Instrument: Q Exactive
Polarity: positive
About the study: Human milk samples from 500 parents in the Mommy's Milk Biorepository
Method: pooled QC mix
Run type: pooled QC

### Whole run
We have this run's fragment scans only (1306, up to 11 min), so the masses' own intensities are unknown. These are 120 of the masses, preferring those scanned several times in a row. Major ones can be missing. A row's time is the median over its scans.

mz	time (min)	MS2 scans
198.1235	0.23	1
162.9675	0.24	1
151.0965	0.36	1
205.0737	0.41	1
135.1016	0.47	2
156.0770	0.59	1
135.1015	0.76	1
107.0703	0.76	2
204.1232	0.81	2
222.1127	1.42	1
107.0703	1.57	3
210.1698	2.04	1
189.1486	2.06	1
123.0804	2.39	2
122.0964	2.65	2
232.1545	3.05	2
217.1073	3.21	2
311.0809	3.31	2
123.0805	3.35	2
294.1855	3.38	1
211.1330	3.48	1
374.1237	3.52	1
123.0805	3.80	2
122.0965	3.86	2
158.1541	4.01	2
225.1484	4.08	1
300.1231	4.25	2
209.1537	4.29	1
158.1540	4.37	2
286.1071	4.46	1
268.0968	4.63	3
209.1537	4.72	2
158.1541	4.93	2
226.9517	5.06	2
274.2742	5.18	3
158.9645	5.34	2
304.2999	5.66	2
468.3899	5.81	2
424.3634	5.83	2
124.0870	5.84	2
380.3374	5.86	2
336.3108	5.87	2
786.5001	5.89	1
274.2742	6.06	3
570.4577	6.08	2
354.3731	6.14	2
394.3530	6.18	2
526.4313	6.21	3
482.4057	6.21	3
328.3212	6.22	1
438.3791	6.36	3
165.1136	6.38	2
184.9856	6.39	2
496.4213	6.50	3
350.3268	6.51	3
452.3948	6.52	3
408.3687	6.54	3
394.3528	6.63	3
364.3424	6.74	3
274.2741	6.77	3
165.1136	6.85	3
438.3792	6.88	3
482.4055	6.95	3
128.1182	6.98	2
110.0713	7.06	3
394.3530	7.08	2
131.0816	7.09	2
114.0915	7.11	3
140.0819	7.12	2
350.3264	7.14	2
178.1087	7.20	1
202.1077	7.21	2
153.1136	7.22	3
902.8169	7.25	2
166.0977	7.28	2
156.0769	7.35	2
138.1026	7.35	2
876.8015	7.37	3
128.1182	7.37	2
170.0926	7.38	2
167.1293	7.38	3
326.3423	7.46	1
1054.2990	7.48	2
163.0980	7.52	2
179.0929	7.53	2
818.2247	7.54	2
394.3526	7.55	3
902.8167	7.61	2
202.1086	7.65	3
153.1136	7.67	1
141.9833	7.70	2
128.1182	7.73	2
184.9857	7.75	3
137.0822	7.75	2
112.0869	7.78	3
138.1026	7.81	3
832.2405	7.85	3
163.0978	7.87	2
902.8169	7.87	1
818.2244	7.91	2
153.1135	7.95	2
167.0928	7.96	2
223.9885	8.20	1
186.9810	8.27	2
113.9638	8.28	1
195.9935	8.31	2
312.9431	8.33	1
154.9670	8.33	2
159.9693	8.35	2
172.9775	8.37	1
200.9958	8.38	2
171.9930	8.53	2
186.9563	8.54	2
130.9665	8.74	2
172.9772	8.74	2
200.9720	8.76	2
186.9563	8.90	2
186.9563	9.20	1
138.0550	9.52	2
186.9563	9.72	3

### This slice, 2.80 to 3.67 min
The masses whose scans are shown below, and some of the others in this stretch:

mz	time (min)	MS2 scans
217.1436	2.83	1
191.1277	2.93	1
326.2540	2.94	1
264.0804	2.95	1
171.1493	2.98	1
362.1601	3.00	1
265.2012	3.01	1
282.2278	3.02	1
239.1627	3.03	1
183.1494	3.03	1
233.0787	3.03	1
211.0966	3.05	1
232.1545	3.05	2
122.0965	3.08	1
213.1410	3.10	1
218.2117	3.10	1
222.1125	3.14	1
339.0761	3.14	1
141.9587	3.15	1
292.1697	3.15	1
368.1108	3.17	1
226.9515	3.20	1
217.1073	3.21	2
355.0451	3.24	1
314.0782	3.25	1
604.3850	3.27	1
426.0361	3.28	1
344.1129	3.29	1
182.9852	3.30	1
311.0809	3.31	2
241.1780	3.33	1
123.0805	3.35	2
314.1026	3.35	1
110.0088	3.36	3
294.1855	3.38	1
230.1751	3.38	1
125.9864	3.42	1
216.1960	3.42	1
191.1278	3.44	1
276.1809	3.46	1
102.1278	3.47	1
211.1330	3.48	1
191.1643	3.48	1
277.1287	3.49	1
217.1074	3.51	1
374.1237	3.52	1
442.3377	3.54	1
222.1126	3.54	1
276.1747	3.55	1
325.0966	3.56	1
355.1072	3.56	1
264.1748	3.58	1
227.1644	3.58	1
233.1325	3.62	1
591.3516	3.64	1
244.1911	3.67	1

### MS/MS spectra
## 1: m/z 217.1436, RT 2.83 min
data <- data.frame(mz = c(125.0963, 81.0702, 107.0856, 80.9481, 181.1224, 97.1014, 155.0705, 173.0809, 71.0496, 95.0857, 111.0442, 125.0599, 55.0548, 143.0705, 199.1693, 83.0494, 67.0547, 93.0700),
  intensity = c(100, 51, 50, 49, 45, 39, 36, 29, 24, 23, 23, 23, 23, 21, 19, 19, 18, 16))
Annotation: Likely formula C11H20O4 ([M+H]+, ion C11H21O4+). Likely class: Oxolanes.
Assigned peaks:
  181.1224 C11H17O2+ loss of 2 H2O
  173.0809 C8H13O4+ loss of C3H8
  155.0705 C8H11O3+
  143.0705 C7H11O3+ loss of C4H10O
  125.0963 C8H13O+ loss of C3H8O3
  111.0442 C6H7O2+
  107.0856 C8H11+
  97.1014 C7H13+ loss of C4H8O4
  95.0857 C7H11+ loss of C4H10O4
  93.0700 C7H9+
  83.0494 C5H7O+ loss of C6H14O3
  81.0702 C6H9+ loss of C5H12O4
  71.0496 C4H7O+ loss of C7H14O3
  67.0547 C5H7+ loss of C6H14O4
  55.0548 C4H7+ loss of C7H14O4
Candidates for C11H20O4 [M+H]+, with the chance of each:
  CCC(O)CC1CCC(C(C)C(=O)O)O1 (21%)
  CC(O)C(C)C1CCC(C(C)C(=O)O)O1 (in silico) (9%)
  4,6-dihydroxy-3,5,7,8-tetramethyloxocan-2-one, CC1OC(=O)C(C)C(O)C(C)C(O)C1C (5%)
  4-hydroxy-7-[(2R)-2-hydroxybutyl]-3-methyloxepan-2-one, CCC(O)CC1CCC(O)C(C)C(=O)O1 (3%)
  not listed (62%)

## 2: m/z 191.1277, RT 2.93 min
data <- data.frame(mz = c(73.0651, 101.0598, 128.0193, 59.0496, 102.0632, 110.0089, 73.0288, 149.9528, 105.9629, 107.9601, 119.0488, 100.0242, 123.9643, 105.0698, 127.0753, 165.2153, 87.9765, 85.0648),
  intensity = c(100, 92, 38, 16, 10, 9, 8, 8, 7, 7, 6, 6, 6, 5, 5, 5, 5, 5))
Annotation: Likely formula C9H18O4 ([M+H]+, ion C9H19O4+).
Assigned peaks:
  127.0753 C7H11O2+
  105.0698 C8H9+
  101.0598 C5H9O2+ loss of C4H10O2
  85.0648 C5H9O+ loss of C4H10O3
  73.0651 C4H9O+ loss of C5H10O3
  73.0288 C3H5O2+ loss of C6H14O2
  59.0496 C3H7O+ loss of C6H12O3
Candidates for C9H18O4 [M+H]+, with the chance of each:
  1-(1-methoxypropan-2-yloxy)propan-2-yl acetate, COCC(C)OCC(C)OC(C)=O (35%)
  not listed (65%)

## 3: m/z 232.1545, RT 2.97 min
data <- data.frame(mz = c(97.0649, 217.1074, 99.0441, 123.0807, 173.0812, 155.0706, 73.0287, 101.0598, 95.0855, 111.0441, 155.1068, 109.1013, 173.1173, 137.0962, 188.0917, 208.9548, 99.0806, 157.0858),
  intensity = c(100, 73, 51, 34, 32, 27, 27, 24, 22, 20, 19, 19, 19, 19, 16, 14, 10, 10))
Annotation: Likely formula C11H18O4 ([M+NH4]+, ion C11H22NO4+).
Assigned peaks:
  188.0917 C8H14NO4+ loss of C3H8
  173.1173 C9H17O3+ loss of C2H5NO
  173.0812 C8H13O4+ loss of C3H9N
  157.0858 C8H13O3+ loss of C3H9NO
  155.1068 C9H15O2+ loss of C2H7NO2
  155.0706 C8H11O3+
  137.0962 C9H13O+
  123.0807 C8H11O+
  111.0441 C6H7O2+
  109.1013 C8H13+ loss of C3H9NO4
  101.0598 C5H9O2+ loss of C6H13NO2
  99.0806 C6H11O+ loss of C5H11NO3
  99.0441 C5H7O2+ loss of C6H15NO2
  97.0649 C6H9O+ loss of C5H13NO3
  95.0855 C7H11+ loss of C4H11NO4
  73.0287 C3H5O2+ loss of C8H17NO2

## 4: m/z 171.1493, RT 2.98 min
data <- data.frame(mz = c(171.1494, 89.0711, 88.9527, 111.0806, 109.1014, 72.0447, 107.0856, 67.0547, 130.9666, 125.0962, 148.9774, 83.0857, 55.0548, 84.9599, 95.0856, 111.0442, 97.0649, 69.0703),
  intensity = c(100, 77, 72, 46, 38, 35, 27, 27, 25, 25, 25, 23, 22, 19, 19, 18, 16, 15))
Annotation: Ion formula probably C9H19N2O+.
Assigned peaks:
  171.1494 C9H19N2O+ precursor
  125.0962 C8H13O+ loss of CH6N2
  111.0806 C7H11O+ loss of C2H8N2
  109.1014 C8H13+ loss of CH6N2O
  107.0856 C8H11+
  97.0649 C6H9O+ loss of C3H10N2
  95.0856 C7H11+ loss of C2H8N2O
  89.0711 C3H9N2O+ loss of C6H10
  83.0857 C6H11+ loss of C3H8N2O
  72.0447 C3H6NO+ loss of C6H13N
  69.0703 C5H9+ loss of C4H10N2O
  67.0547 C5H7+ loss of C4H12N2O
  55.0548 C4H7+ loss of C5H12N2O

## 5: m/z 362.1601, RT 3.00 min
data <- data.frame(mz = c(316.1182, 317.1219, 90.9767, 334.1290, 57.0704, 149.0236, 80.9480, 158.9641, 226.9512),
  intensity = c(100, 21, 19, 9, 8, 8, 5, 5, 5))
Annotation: Likely formula C19H23NO6 ([M+H]+, ion C19H24NO6+).
Assigned peaks:
  334.1290 C17H20NO6+ loss of C2H4
  316.1182 C17H18NO5+ loss of C2H6O
  149.0236 C8H5O3+
  57.0704 C4H9+

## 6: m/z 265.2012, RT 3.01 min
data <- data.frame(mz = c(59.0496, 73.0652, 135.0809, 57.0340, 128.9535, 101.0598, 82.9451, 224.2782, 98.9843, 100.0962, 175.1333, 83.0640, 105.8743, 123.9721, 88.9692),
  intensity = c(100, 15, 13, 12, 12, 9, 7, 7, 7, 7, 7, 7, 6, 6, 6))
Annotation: Likely formula C13H28O5 ([M+H]+, ion C13H29O5+). Likely class: Organooxygen compounds.
Assigned peaks:
  175.1333 C9H19O3+ loss of C4H10O2
  135.0809 C9H11O+
  101.0598 C5H9O2+
  73.0652 C4H9O+ loss of C9H20O4
  59.0496 C3H7O+
  57.0340 C3H5O+
Candidates for C13H28O5 [M+H]+, with the chance of each:
  COCC(C)OCC(C)OCC(C)OCC(C)O (9%)
  2-[2-[2-(2-methoxypropoxy)propoxy]propoxy]propan-1-ol, COC(C)COC(C)COC(C)COC(C)CO (8%)
  not listed (83%)

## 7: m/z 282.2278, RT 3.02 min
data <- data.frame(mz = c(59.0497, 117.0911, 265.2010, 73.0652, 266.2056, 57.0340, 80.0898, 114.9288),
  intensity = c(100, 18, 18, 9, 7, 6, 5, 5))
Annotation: Elutes with scan 6, and together they fit one molecule, C13H28O5, as [M+H]+ there and [M+NH4]+ here. The ion is then C13H32NO5+.
Assigned peaks:
  265.2010 C13H29O5+ loss of NH3
  117.0911 C6H13O2+
  73.0652 C4H9O+
  59.0497 C3H7O+
  57.0340 C3H5O+
Candidates for C13H28O5 [M+NH4]+, with the chance of each:
  3-[3-[3-(3-methoxypropoxy)propoxy]propoxy]propan-1-ol, COCCCOCCCOCCCOCCCO (10%)
  COCC(C)OCC(C)OCC(C)OCC(C)O (6%)
  not listed (84%)

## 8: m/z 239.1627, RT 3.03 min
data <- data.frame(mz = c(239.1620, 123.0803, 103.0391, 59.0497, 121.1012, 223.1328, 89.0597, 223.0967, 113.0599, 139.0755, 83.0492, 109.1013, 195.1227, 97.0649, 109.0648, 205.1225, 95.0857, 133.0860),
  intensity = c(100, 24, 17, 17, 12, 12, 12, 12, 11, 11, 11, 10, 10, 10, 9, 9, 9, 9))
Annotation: Low-mass fragments fit 139.0755 C8H11O2+, 133.0860 C6H13O3+, 123.0803 C8H11O+, 121.1012 C9H13+, 113.0599 C6H9O2+, 109.1013 C8H13+, 109.0648 C7H9O+, 103.0391 C4H7O3+, 97.0649 C6H9O+, 95.0857 C7H11+, 89.0597 C4H9O2+, 83.0492 C5H7O+, 59.0497 C3H7O+. Often a marker: 133.0860 (polyethylene glycol unit), 89.0597 (polyethylene glycol unit); isomers are possible.

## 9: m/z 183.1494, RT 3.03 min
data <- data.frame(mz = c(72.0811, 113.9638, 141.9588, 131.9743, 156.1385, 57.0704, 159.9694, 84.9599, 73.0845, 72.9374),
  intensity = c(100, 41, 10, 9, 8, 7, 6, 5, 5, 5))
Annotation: Likely formula C10H18N2O ([M+H]+, ion C10H19N2O+).
Assigned peaks:
  156.1385 C9H18NO+ loss of HCN
  72.0811 C4H10N+ loss of C6H9NO
  57.0704 C4H9+ loss of C6H10N2O

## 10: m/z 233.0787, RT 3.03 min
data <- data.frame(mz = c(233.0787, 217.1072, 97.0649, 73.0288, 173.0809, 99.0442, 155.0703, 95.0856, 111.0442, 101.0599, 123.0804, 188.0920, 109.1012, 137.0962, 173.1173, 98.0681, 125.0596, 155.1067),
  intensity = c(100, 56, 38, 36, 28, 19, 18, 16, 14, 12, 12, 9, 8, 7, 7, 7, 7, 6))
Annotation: Likely formula C11H14O4 ([M+Na]+, ion C11H14NaO4+). This ion alone may not settle the call.
Assigned peaks:
  233.0787 C11H14NaO4+ precursor
  173.0809 C8H13O4+ loss of C3HNa
  155.0703 C8H11O3+ loss of C3H3NaO
  137.0962 C9H13O+ loss of C2HNaO3
  125.0596 C7H9O2+ loss of C4H5NaO2
  123.0804 C8H11O+ loss of C3H3NaO3
  111.0442 C6H7O2+ loss of C5H7NaO2
  109.1012 C8H13+ loss of C3HNaO4
  101.0599 C5H9O2+ loss of C6H5NaO2
  99.0442 C5H7O2+ loss of C6H7NaO2
  97.0649 C6H9O+ loss of C5H5NaO3
  95.0856 C7H11+ loss of C4H3NaO4
  73.0288 C3H5O2+ loss of C8H9NaO2

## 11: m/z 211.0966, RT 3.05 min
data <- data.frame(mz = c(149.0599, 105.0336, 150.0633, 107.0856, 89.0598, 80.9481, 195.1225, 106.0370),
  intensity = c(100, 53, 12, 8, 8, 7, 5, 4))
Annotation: Comes out with scan 10, and the two masses fit one molecule, C11H14O4, as [M+Na]+ there and [M+H]+ here. [M+H]+ of C11H14O4, probably 2-(2-Hydroxyethoxy)ethyl benzoate, O=C(OCCOCCO)c1ccccc1. Likely class: Benzene and substituted derivatives.
Assigned peaks:
  149.0599 C9H9O2+ (piece *CCOC(=O)c1ccccc1)
  107.0856 C8H11+ loss of C3H4O4
  105.0336 C7H5O+ benzoyl
  89.0598 C4H9O2+ (piece *CCOCCO)
Candidates for C11H14O4 [M+H]+, with the chance of each:
  2-(2-Hydroxyethoxy)ethyl benzoate, O=C(OCCOCCO)c1ccccc1 (72%)
  not listed (28%)

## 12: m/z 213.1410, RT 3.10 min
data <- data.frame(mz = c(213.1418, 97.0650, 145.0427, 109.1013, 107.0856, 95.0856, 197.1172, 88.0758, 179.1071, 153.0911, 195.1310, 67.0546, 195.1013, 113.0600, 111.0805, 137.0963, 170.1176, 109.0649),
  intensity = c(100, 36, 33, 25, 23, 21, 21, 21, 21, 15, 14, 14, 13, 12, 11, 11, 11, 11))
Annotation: Neutral losses: H2O to 195.1310. Low-mass fragments fit 109.1013 C8H13+, 107.0856 C8H11+, 95.0856 C7H11+, 67.0546 C5H7+.

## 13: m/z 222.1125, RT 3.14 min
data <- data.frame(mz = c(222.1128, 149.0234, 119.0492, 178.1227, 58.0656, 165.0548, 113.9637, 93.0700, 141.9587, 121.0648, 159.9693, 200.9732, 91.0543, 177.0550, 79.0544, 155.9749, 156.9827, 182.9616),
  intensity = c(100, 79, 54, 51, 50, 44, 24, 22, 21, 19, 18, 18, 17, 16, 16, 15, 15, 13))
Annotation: Composition C12H16NO3+; not identified further.
Assigned peaks:
  222.1128 C12H16NO3+ precursor
  178.1227 C11H16NO+ loss of CO2
  177.0550 C10H9O3+ loss of C2H7N
  165.0548 C9H9O3+ loss of C3H7N
  149.0234 C8H5O3+ loss of C4H11N
  121.0648 C8H9O+ loss of C4H7NO2
  119.0492 C8H7O+ loss of C4H9NO2
  93.0700 C7H9+ loss of C5H7NO3
  91.0543 C7H7+ loss of C5H9NO3
  79.0544 C6H7+ loss of C6H9NO3
  58.0656 C3H8N+ loss of C9H8O3
Candidates for C12H16NO3 [M]+, with the chance of each:
  C[N+](C)(C)CC(=O)c1ccc(C(=O)O)cc1 (in silico) (10%)
  [2-(1,3-benzodioxol-5-yl)-2-oxoethyl]-trimethylazanium, C[N+](C)(C)CC(=O)c1ccc2c(c1)OCO2 (3%)
  not listed (87%)

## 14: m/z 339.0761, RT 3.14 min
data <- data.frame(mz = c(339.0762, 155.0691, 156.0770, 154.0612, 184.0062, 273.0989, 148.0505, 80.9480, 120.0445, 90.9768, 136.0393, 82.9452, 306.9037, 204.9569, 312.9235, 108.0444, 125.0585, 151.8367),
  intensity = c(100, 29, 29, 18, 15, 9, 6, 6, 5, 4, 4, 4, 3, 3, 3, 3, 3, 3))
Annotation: Likely formula C13H14N4O5S ([M+H]+, ion C13H15N4O5S+). Likely class: Benzene and substituted derivatives.
Assigned peaks:
  339.0762 C13H15N4O5S+ precursor
  273.0989 C13H13N4O3+ loss of H2O2S
  184.0062 C7H6NO3S+ loss of C6H9N3O2
  156.0770 C6H10N3O2+ loss of C7H5NO3S
  155.0691 C6H9N3O2+•
  154.0612 C6H8N3O2+ loss of C7H7NO3S
  148.0505 C7H6N3O+ loss of C6H9NO4S
  136.0393 C7H6NO2+
  120.0445 C7H6NO+
  108.0444 C6H6NO+
Candidates for C13H14N4O5S [M+H]+, with the chance of each:
  COc1cc(NS(=O)(=O)c2ccc(NC=O)cc2)nc(OC)n1 (48%)
  COc1cc(OC)nc(NS(=O)(=O)c2ccc(NC=O)cc2)n1 (in silico) (7%)
  not listed (45%)

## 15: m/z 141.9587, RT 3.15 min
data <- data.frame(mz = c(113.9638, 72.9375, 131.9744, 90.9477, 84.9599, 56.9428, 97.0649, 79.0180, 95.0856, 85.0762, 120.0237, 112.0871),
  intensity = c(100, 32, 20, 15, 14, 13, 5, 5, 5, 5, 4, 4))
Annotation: Likely inorganic or metal-containing ion.

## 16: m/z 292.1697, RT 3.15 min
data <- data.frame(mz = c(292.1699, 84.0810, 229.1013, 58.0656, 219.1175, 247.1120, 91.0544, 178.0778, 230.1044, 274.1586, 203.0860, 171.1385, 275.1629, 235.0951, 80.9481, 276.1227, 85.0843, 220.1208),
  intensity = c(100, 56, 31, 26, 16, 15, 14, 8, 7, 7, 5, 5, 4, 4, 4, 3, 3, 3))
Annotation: Likely formula C20H21NO ([M+H]+, ion C20H22NO+). Likely class: Dibenzocycloheptenes.
Assigned peaks:
  292.1699 C20H22NO+ precursor
  274.1586 C20H20N+ loss of H2O
  247.1120 C18H15O+ loss of C2H7N
  229.1013 C18H13+
  219.1175 C17H15+ loss of C3H7NO
  203.0860 C16H11+ loss of C4H11NO
  178.0778 C14H10+•
  91.0544 C7H7+
  84.0810 C5H10N+
  58.0656 C3H8N+
Candidates for C20H21NO [M+H]+, with the chance of each:
  CN(C)CCC=C1c2ccccc2C2OC2c2ccccc21 (24%)
  CN(C)CCC=C1c2ccccc2CC(=O)c2ccccc21 (in silico) (14%)
  not listed (62%)

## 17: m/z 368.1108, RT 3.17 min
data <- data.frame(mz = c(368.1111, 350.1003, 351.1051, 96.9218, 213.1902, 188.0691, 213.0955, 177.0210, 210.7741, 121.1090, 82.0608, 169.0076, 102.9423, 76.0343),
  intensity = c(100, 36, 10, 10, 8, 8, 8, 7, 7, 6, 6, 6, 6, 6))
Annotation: Composition C18H19NNaO6+; not identified further. This ion alone may not settle the call.

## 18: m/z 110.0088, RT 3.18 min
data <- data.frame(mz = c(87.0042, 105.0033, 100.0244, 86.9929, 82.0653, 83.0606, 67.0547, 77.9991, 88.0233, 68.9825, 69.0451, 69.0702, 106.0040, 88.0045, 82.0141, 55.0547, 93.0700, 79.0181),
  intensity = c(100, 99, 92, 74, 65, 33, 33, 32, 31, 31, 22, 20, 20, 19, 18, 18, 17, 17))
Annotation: Probably not a sample metabolite as such: magnesium adduct ion, MgC3H4NO2+.

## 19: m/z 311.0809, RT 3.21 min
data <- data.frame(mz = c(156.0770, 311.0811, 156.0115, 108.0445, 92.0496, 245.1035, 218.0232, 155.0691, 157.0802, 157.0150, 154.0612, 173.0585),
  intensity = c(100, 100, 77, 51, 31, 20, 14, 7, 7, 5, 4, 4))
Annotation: Putatively Sulfadimethoxine (C12H14N4O4S, [M+H]+): c1cc(S(=O)(=O)Nc2cc(OC)nc(OC)n2)ccc1N The spectrum does not separate it from Sulfadoxine (COc1ncnc(NS(=O)(=O)c2ccc(N)cc2)c1OC). (Benzenoids > Benzene and substituted derivatives).
Assigned peaks:
  311.0811 C12H15N4O4S+ precursor
  245.1035 C12H13N4O2+ loss of H2O2S
  218.0232 C6H8N3O4S+ loss of C6H7N
  156.0770 C6H10N3O2+ loss of C6H5NO2S
  156.0115 C6H6NO2S+ loss of C6H9N3O2
  154.0612 C6H8N3O2+ loss of C6H7NO2S
  108.0445 C6H6NO+
  92.0496 C6H6N+

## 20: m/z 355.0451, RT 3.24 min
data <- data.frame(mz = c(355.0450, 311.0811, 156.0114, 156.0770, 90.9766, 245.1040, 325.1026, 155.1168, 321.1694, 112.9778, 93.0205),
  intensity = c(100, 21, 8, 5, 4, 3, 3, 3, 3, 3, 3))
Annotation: Elutes with scan 19, and the two masses fit one molecule, C12H14N4O4S, as [M+H]+ there and [M+2Na-H]+ here. Going by this scan only: Ion formula probably C13H16N4O2PS2+. This scan alone may not settle the call.

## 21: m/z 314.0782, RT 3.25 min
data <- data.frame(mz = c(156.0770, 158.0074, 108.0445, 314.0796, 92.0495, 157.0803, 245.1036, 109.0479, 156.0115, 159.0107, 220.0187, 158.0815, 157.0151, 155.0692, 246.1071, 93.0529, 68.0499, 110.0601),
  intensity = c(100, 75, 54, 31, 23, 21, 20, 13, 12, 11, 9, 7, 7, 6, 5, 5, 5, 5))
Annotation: Low-mass fragments fit 156.0770 C6H10N3O2+, 108.0445 C6H6NO+, 92.0495 C6H6N+.

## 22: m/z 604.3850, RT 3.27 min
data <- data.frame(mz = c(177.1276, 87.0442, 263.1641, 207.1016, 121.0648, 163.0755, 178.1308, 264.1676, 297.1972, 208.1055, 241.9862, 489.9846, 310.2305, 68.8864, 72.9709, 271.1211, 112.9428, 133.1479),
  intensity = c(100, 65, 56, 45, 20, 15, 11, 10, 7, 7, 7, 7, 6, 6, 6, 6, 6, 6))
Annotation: [M+NH4]+ of C34H50O8, probably Cc1cc(CCC(=O)OCCOCCOCCOC(=O)CCc2cc(C)c(O)c(C(C)(C)C)c2)cc(C(C)(C)C)c1O. Likely class: Benzene and substituted derivatives.
Assigned peaks:
  263.1641 C16H23O3+ (piece *CCOC(=O)CCc1cc(C)c(O)c(C(C)(C)C)c1)
  207.1016 C12H15O3+
  177.1276 C12H17O+ (piece *Cc1cc(C)c(O)c(C(C)(C)C)c1)
  163.0755 C10H11O2+
  121.0648 C8H9O+
  87.0442 C4H7O2+
Candidates for C34H50O8 [M+NH4]+, with the chance of each:
  Cc1cc(CCC(=O)OCCOCCOCCOC(=O)CCc2cc(C)c(O)c(C(C)(C)C)c2)cc(C(C)(C)C)c1O (84%)
  not listed (16%)

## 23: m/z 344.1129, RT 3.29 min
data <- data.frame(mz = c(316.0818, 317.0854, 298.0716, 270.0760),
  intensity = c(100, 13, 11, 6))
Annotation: Likely formula C18H17NO6 ([M+H]+, ion C18H18NO6+).
Assigned peaks:
  316.0818 C16H14NO6+ loss of C2H4
  298.0716 C16H12NO5+ loss of C2H6O
  270.0760 C15H12NO4+ loss of C3H6O2

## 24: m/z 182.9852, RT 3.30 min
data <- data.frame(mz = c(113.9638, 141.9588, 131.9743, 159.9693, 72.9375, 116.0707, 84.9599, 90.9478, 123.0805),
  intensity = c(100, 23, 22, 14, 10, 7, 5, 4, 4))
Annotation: Likely inorganic or metal-containing ion.

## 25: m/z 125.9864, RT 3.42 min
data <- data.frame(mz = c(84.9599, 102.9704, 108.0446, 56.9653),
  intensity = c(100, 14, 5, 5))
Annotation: Probably not a sample metabolite as such: calcium adduct ion, CaC3H4NO2+.

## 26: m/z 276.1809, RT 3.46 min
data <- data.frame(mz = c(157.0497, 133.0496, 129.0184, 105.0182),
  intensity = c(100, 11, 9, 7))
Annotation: Ion formula probably C13H26NO5+. This ion alone may not settle the call. Much of the strong signal is not assigned to this ion.

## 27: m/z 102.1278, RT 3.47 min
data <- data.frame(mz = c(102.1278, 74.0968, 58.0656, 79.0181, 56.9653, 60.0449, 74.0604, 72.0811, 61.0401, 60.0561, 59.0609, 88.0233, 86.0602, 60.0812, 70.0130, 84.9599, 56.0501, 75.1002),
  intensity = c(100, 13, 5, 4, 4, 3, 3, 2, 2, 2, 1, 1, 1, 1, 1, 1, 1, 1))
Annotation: Likely formula C6H15N ([M+H]+, ion C6H16N+).
Assigned peaks:
  102.1278 C6H16N+ precursor
  74.0968 C4H12N+ loss of C2H4
  72.0811 C4H10N+ loss of C2H6
  60.0812 C3H10N+ loss of C3H6
  58.0656 C3H8N+ loss of C3H8
Candidates for C6H15N [M+H]+, with the chance of each:
  Triethylamine, CCN(CC)CC (43%)
  not listed (57%)

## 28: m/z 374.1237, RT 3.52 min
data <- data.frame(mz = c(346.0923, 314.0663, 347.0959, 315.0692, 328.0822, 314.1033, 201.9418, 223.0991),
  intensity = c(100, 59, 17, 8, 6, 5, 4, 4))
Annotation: Candidate ion formulas, none certain: C19H20NO7+, score 0.90. Assuming C19H20NO7+: peaks explained: 346.0923 C17H16NO7+, 328.0822 C17H14NO6+, 314.1033 C17H16NO5+, 314.0663 C16H12NO6+. Neutral losses: C2H4 to 346.0923.

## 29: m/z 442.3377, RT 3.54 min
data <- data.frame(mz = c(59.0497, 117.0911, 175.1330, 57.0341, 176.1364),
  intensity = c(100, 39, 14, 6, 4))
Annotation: [M+NH4]+ of C21H44O8, probably PPG (7), CC(O)COC(C)COC(C)COC(C)COC(C)COC(C)COC(C)CO. Likely class: Organooxygen compounds.
Assigned peaks:
  175.1330 C9H19O3+
  117.0911 C6H13O2+
  59.0497 C3H7O+
  57.0341 C3H5O+
Candidates for C21H44O8 [M+NH4]+, with the chance of each:
  PPG (7), CC(O)COC(C)COC(C)COC(C)COC(C)COC(C)COC(C)CO (85%)
  CC(O)COCC(C)OCC(C)OCC(C)OCC(C)OCC(C)OCC(C)O (3%)
  not listed (12%)

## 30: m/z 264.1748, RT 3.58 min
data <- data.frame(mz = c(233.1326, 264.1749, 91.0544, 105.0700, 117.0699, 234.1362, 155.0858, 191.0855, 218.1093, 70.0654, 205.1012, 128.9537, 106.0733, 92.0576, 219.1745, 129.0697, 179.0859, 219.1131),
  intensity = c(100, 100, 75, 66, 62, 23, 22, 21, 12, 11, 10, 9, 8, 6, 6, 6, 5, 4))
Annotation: [M+H]+ of C19H21N, probably Nortriptyline, CNCCC=C1c2ccccc2CCc2ccccc21.
Assigned peaks:
  264.1749 C19H22N+ precursor
  233.1326 C18H17+ loss of CH5N
  218.1093 C17H14+•
  205.1012 C16H13+ (piece *C=C1c2ccccc2CCc2ccccc21)
  191.0855 C15H11+ loss of C4H11N
  179.0859 C14H11+ loss of C5H11N
  155.0858 C12H11+ loss of C7H11N
  129.0697 C10H9+ loss of C9H13N
  117.0699 C9H9+ loss of C10H13N
  105.0700 C8H9+ loss of C11H13N
  91.0544 C7H7+ benzyl/tropylium
  70.0654 C4H8N+ loss of C15H14
Candidates for C19H21N [M+H]+, with the chance of each:
  Nortriptyline, CNCCC=C1c2ccccc2CCc2ccccc21 (73%)
  not listed (27%)

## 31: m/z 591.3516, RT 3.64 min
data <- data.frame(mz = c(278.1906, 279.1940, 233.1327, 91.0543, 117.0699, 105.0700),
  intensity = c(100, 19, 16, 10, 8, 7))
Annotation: Low-mass fragments fit 117.0699 C9H9+, 105.0700 C8H9+, 91.0543 C7H7+.

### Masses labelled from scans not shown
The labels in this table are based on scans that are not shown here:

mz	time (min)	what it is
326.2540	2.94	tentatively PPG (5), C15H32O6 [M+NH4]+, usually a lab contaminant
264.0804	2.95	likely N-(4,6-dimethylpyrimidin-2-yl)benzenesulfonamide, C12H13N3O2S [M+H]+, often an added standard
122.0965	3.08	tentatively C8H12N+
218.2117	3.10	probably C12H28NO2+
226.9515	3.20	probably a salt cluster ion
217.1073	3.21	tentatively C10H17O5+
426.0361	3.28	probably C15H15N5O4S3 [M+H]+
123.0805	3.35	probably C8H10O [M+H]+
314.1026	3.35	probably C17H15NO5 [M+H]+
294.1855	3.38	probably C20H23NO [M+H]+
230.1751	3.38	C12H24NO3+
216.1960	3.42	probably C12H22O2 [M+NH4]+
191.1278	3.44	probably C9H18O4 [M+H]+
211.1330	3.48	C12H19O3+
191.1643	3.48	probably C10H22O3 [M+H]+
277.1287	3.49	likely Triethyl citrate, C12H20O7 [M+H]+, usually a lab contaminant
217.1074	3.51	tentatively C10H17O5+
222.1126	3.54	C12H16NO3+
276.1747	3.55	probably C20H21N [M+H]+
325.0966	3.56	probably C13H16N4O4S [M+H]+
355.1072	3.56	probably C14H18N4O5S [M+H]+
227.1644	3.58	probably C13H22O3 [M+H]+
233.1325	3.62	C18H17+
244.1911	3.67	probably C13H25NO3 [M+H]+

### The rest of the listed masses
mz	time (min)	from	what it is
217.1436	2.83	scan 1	probably C11H20O4 [M+H]+
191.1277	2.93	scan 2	probably C9H18O4 [M+H]+
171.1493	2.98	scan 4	tentatively C9H19N2O+
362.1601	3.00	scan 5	probably C19H23NO6 [M+H]+
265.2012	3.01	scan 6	probably C13H28O5 [M+H]+
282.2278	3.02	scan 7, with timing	probably [M+NH4]+ of the molecule that gives 265.2012 (C13H28O5)
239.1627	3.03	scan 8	unassigned
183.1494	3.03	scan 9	probably C10H18N2O [M+H]+
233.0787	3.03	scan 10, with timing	probably [M+Na]+ of the molecule that gives 211.0966 (likely 2-(2-Hydroxyethoxy)ethyl benzoate), usually a lab contaminant
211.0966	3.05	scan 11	likely 2-(2-Hydroxyethoxy)ethyl benzoate, C11H14O4 [M+H]+, usually a lab contaminant
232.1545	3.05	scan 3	probably C11H18O4 [M+NH4]+
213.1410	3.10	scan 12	unassigned
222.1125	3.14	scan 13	C12H16NO3+
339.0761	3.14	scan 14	probably C13H14N4O5S [M+H]+
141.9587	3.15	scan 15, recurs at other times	probably an inorganic or metal-containing ion (perhaps background, or a peak's tail)
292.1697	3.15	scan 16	probably C20H21NO [M+H]+
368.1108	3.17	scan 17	probably C18H19NNaO6+
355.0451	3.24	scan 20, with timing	tentatively C13H16N4O2PS2+, though it may just be [M+2Na-H]+ of the molecule that gives 311.0809 (putatively Sulfadimethoxine or an isomer), often an added standard
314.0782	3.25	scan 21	unassigned
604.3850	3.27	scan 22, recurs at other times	likely Cc1cc(CCC(=O)OCCOCCOCCOC(=O)CCc2cc(C)c(O)c(C(C)(C)C)c2)cc(C(C)(C)C)c1O, C34H50O8 [M+NH4]+, usually a lab contaminant (perhaps background, or a peak's tail)
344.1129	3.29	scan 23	probably C18H17NO6 [M+H]+
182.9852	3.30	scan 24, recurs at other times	probably an inorganic or metal-containing ion (perhaps background, or a peak's tail)
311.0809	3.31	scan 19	putatively Sulfadimethoxine or an isomer, C12H14N4O4S [M+H]+, often an added standard
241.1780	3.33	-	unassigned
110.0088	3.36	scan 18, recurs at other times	probably a magnesium adduct ion (perhaps background, or a peak's tail)
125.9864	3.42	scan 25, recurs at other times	probably a calcium adduct ion (perhaps background, or a peak's tail)
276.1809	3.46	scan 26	tentatively C13H26NO5+ (the spectrum may be mixed)
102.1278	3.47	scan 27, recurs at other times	probably C6H15N [M+H]+ (perhaps background, or a peak's tail)
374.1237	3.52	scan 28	unassigned
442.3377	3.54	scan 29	likely PPG (7), C21H44O8 [M+NH4]+, usually a lab contaminant
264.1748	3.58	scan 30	likely Nortriptyline, C19H21N [M+H]+
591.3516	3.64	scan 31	unassigned

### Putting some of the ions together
- At 3.01 min, 2 masses probably come from one molecule, C13H28O5: 265.2012 [M+H]+ and 282.2278 [M+NH4]+.
- At 3.05 min, 2 masses probably come from one molecule, likely 2-(2-Hydroxyethoxy)ethyl benzoate (C11H14O4), usually a lab contaminant: 211.0966 [M+H]+ and 233.0787 [M+Na]+.